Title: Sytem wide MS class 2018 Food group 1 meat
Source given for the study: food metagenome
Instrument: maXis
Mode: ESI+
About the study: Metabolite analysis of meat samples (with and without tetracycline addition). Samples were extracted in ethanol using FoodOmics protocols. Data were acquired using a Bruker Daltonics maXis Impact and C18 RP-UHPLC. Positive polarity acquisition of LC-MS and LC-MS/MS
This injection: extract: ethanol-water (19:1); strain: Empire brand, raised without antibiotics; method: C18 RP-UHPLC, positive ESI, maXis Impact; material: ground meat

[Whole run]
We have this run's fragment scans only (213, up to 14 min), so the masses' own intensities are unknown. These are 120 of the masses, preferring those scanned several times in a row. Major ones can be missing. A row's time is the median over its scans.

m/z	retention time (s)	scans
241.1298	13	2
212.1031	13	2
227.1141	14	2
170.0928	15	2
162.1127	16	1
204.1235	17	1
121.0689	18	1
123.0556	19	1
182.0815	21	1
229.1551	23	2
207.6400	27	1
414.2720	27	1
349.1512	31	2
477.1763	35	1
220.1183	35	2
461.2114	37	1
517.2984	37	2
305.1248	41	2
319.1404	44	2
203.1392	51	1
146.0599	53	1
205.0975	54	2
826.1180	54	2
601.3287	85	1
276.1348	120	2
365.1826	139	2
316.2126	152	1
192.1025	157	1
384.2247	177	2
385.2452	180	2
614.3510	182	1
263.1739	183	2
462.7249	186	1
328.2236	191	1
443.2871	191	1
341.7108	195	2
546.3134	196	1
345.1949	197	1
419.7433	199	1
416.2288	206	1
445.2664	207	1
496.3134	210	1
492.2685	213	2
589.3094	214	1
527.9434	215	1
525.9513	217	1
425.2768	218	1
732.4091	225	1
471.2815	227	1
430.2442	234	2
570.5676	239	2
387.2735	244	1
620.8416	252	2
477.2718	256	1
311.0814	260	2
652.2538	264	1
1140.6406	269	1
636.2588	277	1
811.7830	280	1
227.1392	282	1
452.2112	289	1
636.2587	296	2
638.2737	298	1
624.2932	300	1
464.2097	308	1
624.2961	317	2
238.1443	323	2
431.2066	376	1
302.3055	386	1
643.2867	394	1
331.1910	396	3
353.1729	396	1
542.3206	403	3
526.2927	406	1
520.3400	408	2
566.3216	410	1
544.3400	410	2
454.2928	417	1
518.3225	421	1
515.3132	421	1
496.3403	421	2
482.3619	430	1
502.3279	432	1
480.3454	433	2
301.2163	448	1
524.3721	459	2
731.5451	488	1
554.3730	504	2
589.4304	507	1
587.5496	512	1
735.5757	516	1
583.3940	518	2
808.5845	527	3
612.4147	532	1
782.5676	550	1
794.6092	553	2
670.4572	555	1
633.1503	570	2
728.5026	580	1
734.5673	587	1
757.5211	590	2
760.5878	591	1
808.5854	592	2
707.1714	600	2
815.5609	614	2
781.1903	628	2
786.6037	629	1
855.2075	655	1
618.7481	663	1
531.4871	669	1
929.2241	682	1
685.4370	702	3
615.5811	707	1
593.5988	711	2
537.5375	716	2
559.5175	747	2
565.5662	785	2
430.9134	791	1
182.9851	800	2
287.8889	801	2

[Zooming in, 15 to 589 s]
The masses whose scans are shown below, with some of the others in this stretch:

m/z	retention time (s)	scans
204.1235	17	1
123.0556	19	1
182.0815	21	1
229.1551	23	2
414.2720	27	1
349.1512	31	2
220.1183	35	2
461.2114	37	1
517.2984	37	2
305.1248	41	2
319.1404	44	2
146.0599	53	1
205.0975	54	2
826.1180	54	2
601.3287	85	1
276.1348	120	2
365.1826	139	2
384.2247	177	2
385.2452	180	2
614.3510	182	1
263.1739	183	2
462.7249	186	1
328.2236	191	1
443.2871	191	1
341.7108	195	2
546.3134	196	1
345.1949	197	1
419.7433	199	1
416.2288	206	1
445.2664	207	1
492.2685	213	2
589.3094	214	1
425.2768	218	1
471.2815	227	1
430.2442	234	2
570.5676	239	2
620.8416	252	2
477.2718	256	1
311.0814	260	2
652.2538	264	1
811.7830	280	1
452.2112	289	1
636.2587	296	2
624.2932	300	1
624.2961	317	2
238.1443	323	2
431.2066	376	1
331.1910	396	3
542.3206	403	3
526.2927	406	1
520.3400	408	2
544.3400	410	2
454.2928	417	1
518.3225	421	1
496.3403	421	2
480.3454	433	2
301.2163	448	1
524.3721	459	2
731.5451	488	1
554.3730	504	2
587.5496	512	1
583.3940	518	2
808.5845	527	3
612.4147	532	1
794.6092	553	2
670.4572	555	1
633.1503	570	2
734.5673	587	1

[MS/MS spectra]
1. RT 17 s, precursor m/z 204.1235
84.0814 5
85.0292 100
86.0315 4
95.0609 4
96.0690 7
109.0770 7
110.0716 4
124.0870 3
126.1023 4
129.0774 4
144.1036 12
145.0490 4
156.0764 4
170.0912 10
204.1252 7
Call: The ion is C9H18NO4+. Estimated probability 1.00.
Annotated peaks: m/z 84.0814 C5H10N+ | m/z 85.0292 C4H5O2+ | m/z 145.0490 C6H9O4+ loss of C3H9N | m/z 204.1252 precursor

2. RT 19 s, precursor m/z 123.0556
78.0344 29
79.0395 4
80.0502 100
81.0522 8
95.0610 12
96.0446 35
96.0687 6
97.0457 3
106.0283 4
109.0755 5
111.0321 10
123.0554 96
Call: C6H6N2O, seen as [M+H]+; assigned to Nicotinamide, NC(=O)c1cccnc1. Estimated probability 0.91. Class: Pyridines and derivatives.
Annotated peaks: m/z 78.0344 C5H4N+ loss of CH3NO | m/z 80.0502 C5H6N+ loss of HNCO | m/z 95.0610 C5H7N2+ loss of CO | m/z 96.0446 C5H6NO+ loss of HCN | m/z 106.0283 C6H4NO+ loss of NH3 | m/z 123.0554 precursor
Ranked candidates for C6H6N2O [M+H]+: Nicotinamide, NC(=O)c1cccnc1 (0.91) | something else (0.09)

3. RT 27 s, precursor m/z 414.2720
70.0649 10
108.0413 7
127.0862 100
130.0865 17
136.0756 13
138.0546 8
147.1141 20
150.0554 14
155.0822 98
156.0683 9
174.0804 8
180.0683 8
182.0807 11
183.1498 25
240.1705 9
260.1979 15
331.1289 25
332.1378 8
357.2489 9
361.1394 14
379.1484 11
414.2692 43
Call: Likely formula C19H35N5O5 ([M+H]+, ion C19H36N5O5+). Estimated probability 0.94.
Annotated peaks: m/z 70.0649 C4H8N+ | m/z 127.0862 C6H11N2O+ | m/z 130.0865 C6H12NO2+ | m/z 136.0756 C8H10NO+ | m/z 138.0546 C7H8NO2+ | m/z 150.0554 C8H8NO2+ | m/z 155.0822 C7H11N2O2+ | m/z 182.0807 C9H12NO3+ | m/z 183.1498 C10H19N2O+ | m/z 240.1705 C12H22N3O2+ | m/z 260.1979 C12H26N3O3+ | m/z 357.2489 C17H33N4O4+ loss of C2H3NO | m/z 414.2692 precursor
Ranked candidates for C19H35N5O5 [M+H]+: CC(C)CC(NC(=O)C1CCCN1C(=O)CN)C(=O)NC(CCCCN)C(=O)O (in silico) (0.17) | CCC(C)C(NC(=O)C1CCCN1C(=O)CN)C(=O)NC(CCCCN)C(=O)O (in silico) (0.06) | something else (0.77)

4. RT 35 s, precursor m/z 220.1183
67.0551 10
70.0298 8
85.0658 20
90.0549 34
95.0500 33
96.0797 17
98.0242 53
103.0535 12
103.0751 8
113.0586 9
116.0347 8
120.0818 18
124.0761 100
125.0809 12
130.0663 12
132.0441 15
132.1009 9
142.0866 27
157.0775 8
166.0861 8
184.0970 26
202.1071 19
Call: C9H17NO5, seen as [M+H]+; assigned to pantothenic acid, CC(C)(CO)C(O)C(=O)NCCC(=O)O. Estimated probability 0.93.
Annotated peaks: m/z 67.0551 C5H7+ | m/z 70.0298 C3H4NO+ | m/z 85.0658 C5H9O+ | m/z 90.0549 C3H8NO2+ | m/z 95.0500 C6H7O+ | m/z 98.0242 C4H4NO2+ | m/z 103.0535 C8H7+ | m/z 103.0751 C5H11O2+ | m/z 116.0347 C4H6NO3+ | m/z 120.0818 C8H10N+ | m/z 124.0761 C7H10NO+ | m/z 132.0441 C8H6NO+ | m/z 142.0866 C7H12NO2+ loss of C2H6O3 | m/z 166.0861 C9H12NO2+ loss of 3 H2O | m/z 184.0970 C9H14NO3+ loss of 2 H2O | m/z 202.1071 C9H16NO4+ loss of H2O
Ranked candidates for C9H17NO5 [M+H]+: pantothenic acid, CC(C)(CO)C(O)C(=O)NCCC(=O)O (0.93) | something else (0.07)

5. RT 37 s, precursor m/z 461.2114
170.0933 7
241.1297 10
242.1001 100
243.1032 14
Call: Appears at about the same time as scan 4, and together they fit one molecule, C9H17NO5, as [M+H]+ there and [2M+Na]+ here. Tentatively pantothenic acid, CC(C)(CO)C(O)C(=O)NCCC(=O)O or a related isomer (C9H17NO5, [2M+Na]+). This ion alone may not settle the call. Estimated probability 0.58.
Annotated peaks: m/z 242.1001 C9H17NNaO5+

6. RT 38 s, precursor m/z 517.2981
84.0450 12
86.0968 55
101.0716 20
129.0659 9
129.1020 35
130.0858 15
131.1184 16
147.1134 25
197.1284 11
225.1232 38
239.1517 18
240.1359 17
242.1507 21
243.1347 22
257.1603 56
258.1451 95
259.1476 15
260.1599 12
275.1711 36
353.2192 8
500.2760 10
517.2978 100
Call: Likely formula C22H40N6O8 ([M+H]+, ion C22H41N6O8+). Estimated probability 0.99.
Annotated peaks: m/z 84.0450 C4H6NO+ | m/z 86.0968 C5H12N+ | m/z 101.0716 C4H9N2O+ | m/z 129.0659 C5H9N2O2+ | m/z 129.1020 C6H13N2O+ | m/z 130.0858 C6H12NO2+ | m/z 131.1184 C6H15N2O+ | m/z 147.1134 C6H15N2O2+ | m/z 197.1284 C10H17N2O2+ | m/z 225.1232 C11H17N2O3+ | m/z 239.1517 C13H21NO3+• | m/z 240.1359 C13H20O4+• | m/z 242.1507 C11H20N3O3+ | m/z 257.1603 C11H21N4O3+ | m/z 258.1451 C11H20N3O4+ | m/z 260.1599 C11H22N3O4+ | m/z 275.1711 C11H23N4O4+ | m/z 353.2192 C17H29N4O4+ | m/z 517.2978 precursor

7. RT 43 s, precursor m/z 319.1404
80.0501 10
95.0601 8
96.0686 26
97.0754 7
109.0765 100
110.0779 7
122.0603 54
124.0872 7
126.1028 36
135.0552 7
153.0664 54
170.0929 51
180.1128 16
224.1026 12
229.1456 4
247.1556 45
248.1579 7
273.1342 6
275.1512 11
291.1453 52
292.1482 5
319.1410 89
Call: Likely formula C15H18N4O4 ([M+H]+, ion C15H19N4O4+). Estimated probability 0.92.
Annotated peaks: m/z 80.0501 C5H6N+ | m/z 95.0601 C5H7N2+ | m/z 97.0754 C5H9N2+ | m/z 109.0765 C6H9N2+ | m/z 122.0603 C7H8NO+ | m/z 124.0872 C6H10N3+ | m/z 126.1028 C6H12N3+ | m/z 135.0552 C7H7N2O+ | m/z 153.0664 C7H9N2O2+ | m/z 170.0929 C7H12N3O2+ | m/z 180.1128 C9H14N3O+ | m/z 224.1026 C10H14N3O3+ loss of C5H5NO | m/z 229.1456 C13H17N4+ loss of C2H2O4 | m/z 247.1556 C13H19N4O+ loss of C2O3 | m/z 273.1342 C14H17N4O2+ loss of CH2O2 | m/z 275.1512 C14H19N4O2+ loss of CO2 | m/z 291.1453 C14H19N4O3+ loss of CO | m/z 319.1410 precursor
Ranked candidates for C15H18N4O4 [M+H]+: Cn1cncc1CC(NC(=O)CCn1cccc1C=O)C(=O)O (in silico) (0.23) | something else (0.77)

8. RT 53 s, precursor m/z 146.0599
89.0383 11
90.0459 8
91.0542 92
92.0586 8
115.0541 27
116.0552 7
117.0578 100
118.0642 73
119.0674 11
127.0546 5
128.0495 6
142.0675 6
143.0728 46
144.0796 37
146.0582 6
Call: The ion is C9H8NO+. May be an in-source fragment. Estimated probability 1.00.
Annotated peaks: m/z 89.0383 C7H5+ loss of C2H3NO | m/z 91.0542 C7H7+ loss of C2HNO | m/z 117.0578 C8H7N+• | m/z 128.0495 C9H6N+ loss of H2O

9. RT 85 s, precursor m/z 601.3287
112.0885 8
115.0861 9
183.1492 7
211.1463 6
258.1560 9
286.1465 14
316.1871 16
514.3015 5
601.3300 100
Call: Likely formula C25H44N8O9 ([M+H]+, ion C25H45N8O9+). Estimated probability 0.96.
Annotated peaks: m/z 115.0861 C5H11N2O+ | m/z 183.1492 C10H19N2O+ | m/z 258.1560 C10H20N5O3+ | m/z 316.1871 C14H26N3O5+ | m/z 601.3300 precursor

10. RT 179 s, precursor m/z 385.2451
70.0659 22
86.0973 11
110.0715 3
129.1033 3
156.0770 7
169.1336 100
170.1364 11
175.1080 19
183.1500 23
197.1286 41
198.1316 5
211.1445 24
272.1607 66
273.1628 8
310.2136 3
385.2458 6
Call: Likely formula C18H32N4O5 ([M+H]+, ion C18H33N4O5+). Estimated probability 0.97.
Annotated peaks: m/z 70.0659 C4H8N+ | m/z 86.0973 C5H12N+ | m/z 156.0770 C6H10N3O2+ | m/z 169.1336 C9H17N2O+ | m/z 175.1080 C7H15N2O3+ | m/z 183.1500 C10H19N2O+ | m/z 197.1286 C10H17N2O2+ | m/z 211.1445 C11H19N2O2+ | m/z 272.1607 C12H22N3O4+ | m/z 385.2458 precursor
Ranked candidates for C18H32N4O5 [M+H]+: CCC(C)C(N)C(=O)N1CCCC1C(=O)NC(C(=O)NCC(=O)O)C(C)C (in silico) (0.07) | CC(C)CC(N)C(=O)N1CCCC1C(=O)NC(C(=O)NCC(=O)O)C(C)C (in silico) (0.04) | something else (0.89)

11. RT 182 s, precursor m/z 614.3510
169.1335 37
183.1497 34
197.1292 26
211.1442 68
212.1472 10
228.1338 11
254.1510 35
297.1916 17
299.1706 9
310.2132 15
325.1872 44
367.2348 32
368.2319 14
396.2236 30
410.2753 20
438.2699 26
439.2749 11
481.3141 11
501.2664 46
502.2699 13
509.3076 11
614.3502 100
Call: Likely formula C27H47N7O9 ([M+H]+, ion C27H48N7O9+). Estimated probability 0.91. Class: Polypeptides.
Annotated peaks: m/z 169.1335 C9H17N2O+ | m/z 183.1497 C10H19N2O+ | m/z 197.1292 C10H17N2O2+ | m/z 211.1442 C11H19N2O2+ | m/z 228.1338 C10H18N3O3+ | m/z 254.1510 C12H20N3O3+ | m/z 310.2132 C16H28N3O3+ | m/z 367.2348 C18H31N4O4+ | m/z 368.2319 C19H32N2O5+• | m/z 501.2664 C21H37N6O8+ | m/z 509.3076 C24H41N6O6+ | m/z 614.3502 precursor

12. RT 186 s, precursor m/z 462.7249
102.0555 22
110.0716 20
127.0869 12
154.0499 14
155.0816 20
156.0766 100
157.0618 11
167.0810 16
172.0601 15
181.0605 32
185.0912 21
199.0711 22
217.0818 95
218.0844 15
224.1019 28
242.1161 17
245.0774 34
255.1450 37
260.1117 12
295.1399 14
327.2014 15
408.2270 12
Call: Small ions: 156.0766 C6H10N3O2+, 155.0816 C7H11N2O2+, 154.0499 C7H8NO3+, 127.0869 C6H11N2O+, 110.0716 C5H8N3+, 102.0555 C4H8NO2+. Commonly read as 110.0716 (histidine immonium), though other structures fit.

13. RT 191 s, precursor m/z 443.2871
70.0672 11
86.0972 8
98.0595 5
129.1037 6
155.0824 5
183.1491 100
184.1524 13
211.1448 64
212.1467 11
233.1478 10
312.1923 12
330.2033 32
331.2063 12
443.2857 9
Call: Likely formula C21H38N4O6 ([M+H]+, ion C21H39N4O6+). Estimated probability 0.98.
Annotated peaks: m/z 86.0972 C5H12N+ | m/z 98.0595 C5H8NO+ | m/z 155.0824 C7H11N2O2+ | m/z 183.1491 C10H19N2O+ | m/z 211.1448 C11H19N2O2+ | m/z 312.1923 C15H26N3O4+ | m/z 330.2033 C15H28N3O5+ | m/z 443.2857 precursor
Ranked candidates for C21H38N4O6 [M+H]+: CCC(C)C(N)C(=O)N1CCCC1C(=O)NC(C(=O)NC(C(=O)O)C(C)O)C(C)CC (in silico) (0.06) | CCC(C)C(N)C(=O)N1CCCC1C(=O)NC(CC(C)C)C(=O)NC(C(=O)O)C(C)O (in silico) (0.04) | something else (0.90)

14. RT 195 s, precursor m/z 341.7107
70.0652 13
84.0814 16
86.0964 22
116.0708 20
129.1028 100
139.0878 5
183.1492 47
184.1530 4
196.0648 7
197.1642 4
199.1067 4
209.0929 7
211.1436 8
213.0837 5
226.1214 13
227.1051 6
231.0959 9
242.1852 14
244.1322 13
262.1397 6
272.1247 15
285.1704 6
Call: Small ions: 129.1028 C6H13N2O+, 116.0708 C5H10NO2+, 86.0964 C5H12N+, 84.0814 C5H10N+, 70.0652 C4H8N+. Commonly read as 86.0964 (leucine or isoleucine immonium), 84.0814 (lysine or pipecolate immonium), though other structures fit.

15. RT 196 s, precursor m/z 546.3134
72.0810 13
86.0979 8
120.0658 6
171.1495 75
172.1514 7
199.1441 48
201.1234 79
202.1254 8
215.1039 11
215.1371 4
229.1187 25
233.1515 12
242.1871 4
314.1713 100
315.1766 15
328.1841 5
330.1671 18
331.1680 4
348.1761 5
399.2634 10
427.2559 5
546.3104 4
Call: Likely formula C24H43N5O9 ([M+H]+, ion C24H44N5O9+). Estimated probability 1.00. Class: Carboxylic acids and derivatives.
Annotated peaks: m/z 72.0810 C4H10N+ | m/z 120.0658 C4H10NO3+ | m/z 171.1495 C9H19N2O+ | m/z 199.1441 C10H19N2O2+ | m/z 201.1234 C9H17N2O3+ | m/z 229.1187 C10H17N2O4+ | m/z 233.1515 C13H19N3O+• | m/z 242.1871 C12H24N3O2+ | m/z 314.1713 C14H24N3O5+ | m/z 330.1671 C14H24N3O6+ | m/z 348.1761 C14H26N3O7+ | m/z 427.2559 C20H35N4O6+ | m/z 546.3104 precursor
Ranked candidates for C24H43N5O9 [M+H]+: CCC(C)C(NC(=O)C(CC(=O)O)NC(=O)C(NC(=O)C(N)C(C)C)C(C)C)C(=O)NC(C(=O)O)C(C)O (in silico) (0.08) | CC(C)CC(NC(=O)C(CC(=O)O)NC(=O)C(NC(=O)C(N)C(C)C)C(C)C)C(=O)NC(C(=O)O)C(C)O (in silico) (0.06) | something else (0.86)

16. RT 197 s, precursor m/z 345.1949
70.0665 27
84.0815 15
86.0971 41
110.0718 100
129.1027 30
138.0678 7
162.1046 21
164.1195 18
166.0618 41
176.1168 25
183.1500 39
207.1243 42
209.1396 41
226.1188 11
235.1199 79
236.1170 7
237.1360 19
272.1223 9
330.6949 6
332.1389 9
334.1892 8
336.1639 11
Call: Small ions: 129.1027 C6H13N2O+, 110.0718 C5H8N3+, 86.0971 C5H12N+. Commonly read as 110.0718 (histidine immonium), 86.0971 (leucine or isoleucine immonium), though other structures fit.

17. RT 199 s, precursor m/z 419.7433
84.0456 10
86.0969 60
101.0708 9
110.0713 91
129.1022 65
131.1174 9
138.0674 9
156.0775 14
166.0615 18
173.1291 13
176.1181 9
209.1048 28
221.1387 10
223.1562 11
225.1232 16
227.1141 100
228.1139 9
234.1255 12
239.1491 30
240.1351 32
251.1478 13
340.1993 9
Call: Small ions: 173.1291 C8H17N2O2+, 129.1022 C6H13N2O+, 110.0713 C5H8N3+, 101.0708 C4H9N2O+, 86.0969 C5H12N+. Commonly read as 110.0713 (histidine immonium), 86.0969 (leucine or isoleucine immonium), though other structures fit.

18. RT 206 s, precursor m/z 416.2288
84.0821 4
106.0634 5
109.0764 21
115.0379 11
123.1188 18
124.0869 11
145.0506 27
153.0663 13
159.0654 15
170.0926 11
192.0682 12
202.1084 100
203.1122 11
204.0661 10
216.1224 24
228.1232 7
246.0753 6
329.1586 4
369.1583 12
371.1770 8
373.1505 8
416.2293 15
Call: Likely formula C20H33NO8 ([M+H]+, ion C20H34NO8+). A better scan would help confirm this. Estimated probability 0.92.
Annotated peaks: m/z 145.0506 C6H9O4+ | m/z 159.0654 C7H11O4+ | m/z 202.1084 C9H16NO4+ | m/z 204.0661 C11H10NO3+ | m/z 216.1224 C10H18NO4+ | m/z 228.1232 C11H18NO4+ | m/z 329.1586 C16H25O7+ loss of C4H9NO | m/z 416.2293 precursor
Ranked candidates for C20H33NO8 [M+H]+: COC(=O)CCC(=O)OCCN1C(C)(C)CC(OC(=O)CCC(=O)O)CC1(C)C (in silico) (0.16) | something else (0.84)

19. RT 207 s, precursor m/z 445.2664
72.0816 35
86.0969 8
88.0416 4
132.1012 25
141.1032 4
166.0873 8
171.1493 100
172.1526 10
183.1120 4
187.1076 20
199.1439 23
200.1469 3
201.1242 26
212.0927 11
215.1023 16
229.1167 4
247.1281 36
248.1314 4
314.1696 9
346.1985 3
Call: Likely formula C20H36N4O7 ([M+H]+, ion C20H37N4O7+). Estimated probability 1.00.
Annotated peaks: m/z 72.0816 C4H10N+ | m/z 86.0969 C5H12N+ | m/z 132.1012 C6H14NO2+ | m/z 141.1032 C7H13N2O+ | m/z 166.0873 C9H12NO2+ | m/z 171.1493 C9H19N2O+ | m/z 187.1076 C8H15N2O3+ | m/z 199.1439 C10H19N2O2+ | m/z 201.1242 C9H17N2O3+ | m/z 212.0927 C10H14NO4+ | m/z 215.1023 C9H15N2O4+ | m/z 247.1281 C10H19N2O5+
Ranked candidates for C20H36N4O7 [M+H]+: CC(C)CC(NC(=O)C(CC(=O)O)NC(=O)C(NC(=O)C(N)C(C)C)C(C)C)C(=O)O (in silico) (0.16) | CCC(C)C(NC(=O)C(CC(=O)O)NC(=O)C(NC(=O)C(N)C(C)C)C(C)C)C(=O)O (in silico) (0.05) | something else (0.79)

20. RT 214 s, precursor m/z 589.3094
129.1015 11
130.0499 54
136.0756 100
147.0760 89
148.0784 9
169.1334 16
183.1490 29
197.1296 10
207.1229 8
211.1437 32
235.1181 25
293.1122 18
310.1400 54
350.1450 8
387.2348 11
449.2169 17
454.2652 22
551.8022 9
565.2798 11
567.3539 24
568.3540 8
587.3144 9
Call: Small ions: 169.1334 C9H17N2O+, 147.0760 C5H11N2O3+, 136.0756 C8H10NO+, 130.0499 C5H8NO3+. Commonly read as 136.0756 (tyrosine immonium), though other structures fit.

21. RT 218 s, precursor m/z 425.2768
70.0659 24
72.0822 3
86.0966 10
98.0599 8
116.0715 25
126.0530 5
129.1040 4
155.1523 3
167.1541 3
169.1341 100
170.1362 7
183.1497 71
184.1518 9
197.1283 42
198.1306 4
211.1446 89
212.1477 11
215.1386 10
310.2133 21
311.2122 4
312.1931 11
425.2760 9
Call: Likely formula C21H36N4O5 ([M+H]+, ion C21H37N4O5+). Estimated probability 1.00.
Annotated peaks: m/z 70.0659 C4H8N+ | m/z 86.0966 C5H12N+ | m/z 98.0599 C5H8NO+ | m/z 116.0715 C5H10NO2+ | m/z 169.1341 C9H17N2O+ | m/z 183.1497 C10H19N2O+ | m/z 197.1283 C10H17N2O2+ | m/z 211.1446 C11H19N2O2+ | m/z 215.1386 C10H19N2O3+ | m/z 310.2133 C16H28N3O3+ | m/z 311.2122 C20H27N2O+ | m/z 312.1931 C15H26N3O4+ | m/z 425.2760 precursor
Ranked candidates for C21H36N4O5 [M+H]+: CC(C)CC(N)C(=O)N1CCCC1C(=O)NC(C(=O)N1CCCC1C(=O)O)C(C)C (in silico) (0.14) | CCC(C)C(N)C(=O)N1CCCC1C(=O)NC(C(=O)N1CCCC1C(=O)O)C(C)C (in silico) (0.04) | something else (0.82)

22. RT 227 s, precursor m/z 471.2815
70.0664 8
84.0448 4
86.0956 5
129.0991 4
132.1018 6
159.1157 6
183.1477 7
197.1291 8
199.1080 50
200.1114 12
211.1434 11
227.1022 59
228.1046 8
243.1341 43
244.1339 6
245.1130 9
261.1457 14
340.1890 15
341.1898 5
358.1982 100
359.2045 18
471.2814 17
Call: Likely formula C22H38N4O7 ([M+H]+, ion C22H39N4O7+). Estimated probability 0.99.
Annotated peaks: m/z 86.0956 C5H12N+ | m/z 132.1018 C6H14NO2+ | m/z 197.1291 C10H17N2O2+ | m/z 199.1080 C9H15N2O3+ | m/z 211.1434 C11H19N2O2+ | m/z 227.1022 C10H15N2O4+ | m/z 243.1341 C11H19N2O4+ | m/z 244.1339 C15H18NO2+ | m/z 245.1130 C10H17N2O5+ | m/z 261.1457 C11H21N2O5+ | m/z 358.1982 C16H28N3O6+ | m/z 471.2814 precursor

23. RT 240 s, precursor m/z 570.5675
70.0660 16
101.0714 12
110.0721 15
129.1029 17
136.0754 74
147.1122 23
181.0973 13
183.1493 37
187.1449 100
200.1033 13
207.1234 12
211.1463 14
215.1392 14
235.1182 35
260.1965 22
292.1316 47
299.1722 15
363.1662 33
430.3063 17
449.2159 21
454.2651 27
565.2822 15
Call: Small ions: 129.1029 C6H13N2O+, 101.0714 C4H9N2O+.

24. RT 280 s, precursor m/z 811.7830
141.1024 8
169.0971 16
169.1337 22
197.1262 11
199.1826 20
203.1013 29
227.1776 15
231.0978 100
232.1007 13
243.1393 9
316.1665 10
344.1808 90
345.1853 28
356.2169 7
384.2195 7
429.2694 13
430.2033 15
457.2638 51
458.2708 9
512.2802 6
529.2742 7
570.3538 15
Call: Small ions: 169.1337 C9H17N2O+, 169.0971 C8H13N2O2+, 141.1024 C7H13N2O+.

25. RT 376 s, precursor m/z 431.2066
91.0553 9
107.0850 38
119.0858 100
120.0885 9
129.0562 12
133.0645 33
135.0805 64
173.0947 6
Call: Ion formula probably C24H31O7+. Estimated probability 0.58.
Annotated peaks: m/z 107.0850 C8H11+ | m/z 119.0858 C9H11+ | m/z 133.0645 C9H9O+ | m/z 135.0805 C9H11O+

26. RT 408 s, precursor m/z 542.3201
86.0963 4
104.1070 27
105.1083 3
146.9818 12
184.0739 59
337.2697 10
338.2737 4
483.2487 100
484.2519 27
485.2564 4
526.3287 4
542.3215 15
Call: Likely formula C26H50NO7P ([M+Na]+, ion C26H50NNaO7P+). Estimated probability 0.98.
Annotated peaks: m/z 86.0963 C5H12N+ | m/z 104.1070 C5H14NO+ | m/z 146.9818 C2H5NaO4P+ | m/z 483.2487 C23H41NaO7P+ loss of C3H9N | m/z 542.3215 precursor

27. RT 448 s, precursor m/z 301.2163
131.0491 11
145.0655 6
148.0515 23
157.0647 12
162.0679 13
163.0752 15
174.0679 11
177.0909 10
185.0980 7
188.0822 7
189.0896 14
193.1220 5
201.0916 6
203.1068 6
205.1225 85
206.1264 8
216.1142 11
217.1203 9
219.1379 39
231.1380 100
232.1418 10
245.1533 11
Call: The ion is C20H29O2+. Estimated probability 1.00.
Annotated peaks: m/z 131.0491 C9H7O+ | m/z 145.0655 C10H9O+ | m/z 148.0515 C9H8O2+• | m/z 157.0647 C11H9O+ | m/z 162.0679 C10H10O2+• | m/z 163.0752 C10H11O2+ | m/z 174.0679 C11H10O2+• | m/z 177.0909 C11H13O2+ | m/z 193.1220 C12H17O2+ | m/z 201.0916 C13H13O2+ | m/z 203.1068 C13H15O2+ loss of C7H14 | m/z 205.1225 C13H17O2+ loss of C7H12 | m/z 216.1142 C14H16O2+• | m/z 219.1379 C14H19O2+ loss of C6H10 | m/z 231.1380 C15H19O2+ loss of C5H10 | m/z 245.1533 C16H21O2+ loss of C4H8
Ranked candidates for C20H28O2 [M+H]+: C=C(C)c1cc2c(c(OC)c1O)C1(C)CCCC(C)(C)C1C2 (0.09) | COc1c(C(C)C)cc2c(c1O)C1=C(CC2)C(C)(C)CCC1 (in silico) (0.03) | something else (0.88)

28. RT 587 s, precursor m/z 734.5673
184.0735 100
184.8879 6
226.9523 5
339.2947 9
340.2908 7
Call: phosphatidylcholine; PC 32:0; C40H80NO8P; [M+H]+.
Annotated peaks: m/z 184.0735 C5H15NO4P+

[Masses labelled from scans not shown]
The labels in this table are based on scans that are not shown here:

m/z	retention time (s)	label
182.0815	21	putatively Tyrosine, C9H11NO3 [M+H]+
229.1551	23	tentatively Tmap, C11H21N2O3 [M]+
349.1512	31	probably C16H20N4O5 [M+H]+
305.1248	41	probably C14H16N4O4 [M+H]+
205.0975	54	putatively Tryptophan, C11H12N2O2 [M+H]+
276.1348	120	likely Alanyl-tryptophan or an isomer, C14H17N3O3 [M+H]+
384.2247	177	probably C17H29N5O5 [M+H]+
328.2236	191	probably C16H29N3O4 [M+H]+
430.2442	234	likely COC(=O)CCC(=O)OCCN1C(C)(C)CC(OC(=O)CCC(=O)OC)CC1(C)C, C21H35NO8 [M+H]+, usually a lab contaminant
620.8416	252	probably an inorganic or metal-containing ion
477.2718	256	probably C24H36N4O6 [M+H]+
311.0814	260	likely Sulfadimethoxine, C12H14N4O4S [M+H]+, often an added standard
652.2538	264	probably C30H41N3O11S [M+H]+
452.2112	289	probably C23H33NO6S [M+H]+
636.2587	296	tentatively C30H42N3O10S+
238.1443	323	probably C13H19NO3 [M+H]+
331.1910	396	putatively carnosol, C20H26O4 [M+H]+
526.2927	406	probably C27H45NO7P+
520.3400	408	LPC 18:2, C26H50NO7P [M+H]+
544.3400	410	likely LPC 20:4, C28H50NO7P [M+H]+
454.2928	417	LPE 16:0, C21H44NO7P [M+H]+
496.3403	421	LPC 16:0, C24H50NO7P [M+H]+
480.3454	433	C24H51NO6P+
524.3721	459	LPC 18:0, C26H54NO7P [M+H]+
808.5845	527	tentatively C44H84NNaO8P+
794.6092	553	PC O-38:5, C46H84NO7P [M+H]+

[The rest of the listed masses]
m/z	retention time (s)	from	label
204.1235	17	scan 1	C9H18NO4+
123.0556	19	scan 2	Nicotinamide, C6H6N2O [M+H]+
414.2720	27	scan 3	probably C19H35N5O5 [M+H]+
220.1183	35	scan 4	pantothenic acid, C9H17NO5 [M+H]+
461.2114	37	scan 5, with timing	probably [2M+Na]+ of the molecule that gives 220.1183 (pantothenic acid)
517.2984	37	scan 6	probably C22H40N6O8 [M+H]+
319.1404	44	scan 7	probably C15H18N4O4 [M+H]+
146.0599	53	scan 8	C9H8NO+
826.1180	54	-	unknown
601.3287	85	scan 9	probably C25H44N8O9 [M+H]+
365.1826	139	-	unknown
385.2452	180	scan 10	probably C18H32N4O5 [M+H]+
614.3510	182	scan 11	probably C27H47N7O9 [M+H]+
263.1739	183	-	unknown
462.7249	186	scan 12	unknown
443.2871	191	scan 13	probably C21H38N4O6 [M+H]+
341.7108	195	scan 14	unknown
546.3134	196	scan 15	probably C24H43N5O9 [M+H]+
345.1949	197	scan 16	unknown
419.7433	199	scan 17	unknown
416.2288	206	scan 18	probably C20H33NO8 [M+H]+
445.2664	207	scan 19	probably C20H36N4O7 [M+H]+
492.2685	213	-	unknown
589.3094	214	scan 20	unknown
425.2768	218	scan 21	probably C21H36N4O5 [M+H]+
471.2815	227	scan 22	probably C22H38N4O7 [M+H]+
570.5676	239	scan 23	unknown
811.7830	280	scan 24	unknown
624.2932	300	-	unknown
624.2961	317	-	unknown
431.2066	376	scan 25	tentatively C24H31O7+
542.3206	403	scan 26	probably C26H50NO7P [M+Na]+
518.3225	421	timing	probably [M+Na]+ of the molecule that gives 496.3403 (LPC 16:0)
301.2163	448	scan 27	C20H29O2+
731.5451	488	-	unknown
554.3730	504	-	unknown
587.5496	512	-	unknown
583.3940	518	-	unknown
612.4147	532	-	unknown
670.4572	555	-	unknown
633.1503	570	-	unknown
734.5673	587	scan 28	PC 32:0, C40H80NO8P [M+H]+

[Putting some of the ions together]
- At 35 s, 2 masses probably come from one molecule, pantothenic acid (C9H17NO5): 220.1183 [M+H]+ and 461.2114 [2M+Na]+.
- At 421 s, 2 masses probably come from one molecule, LPC 16:0 (C24H50NO7P): 496.3403 [M+H]+ and 518.3225 [M+Na]+.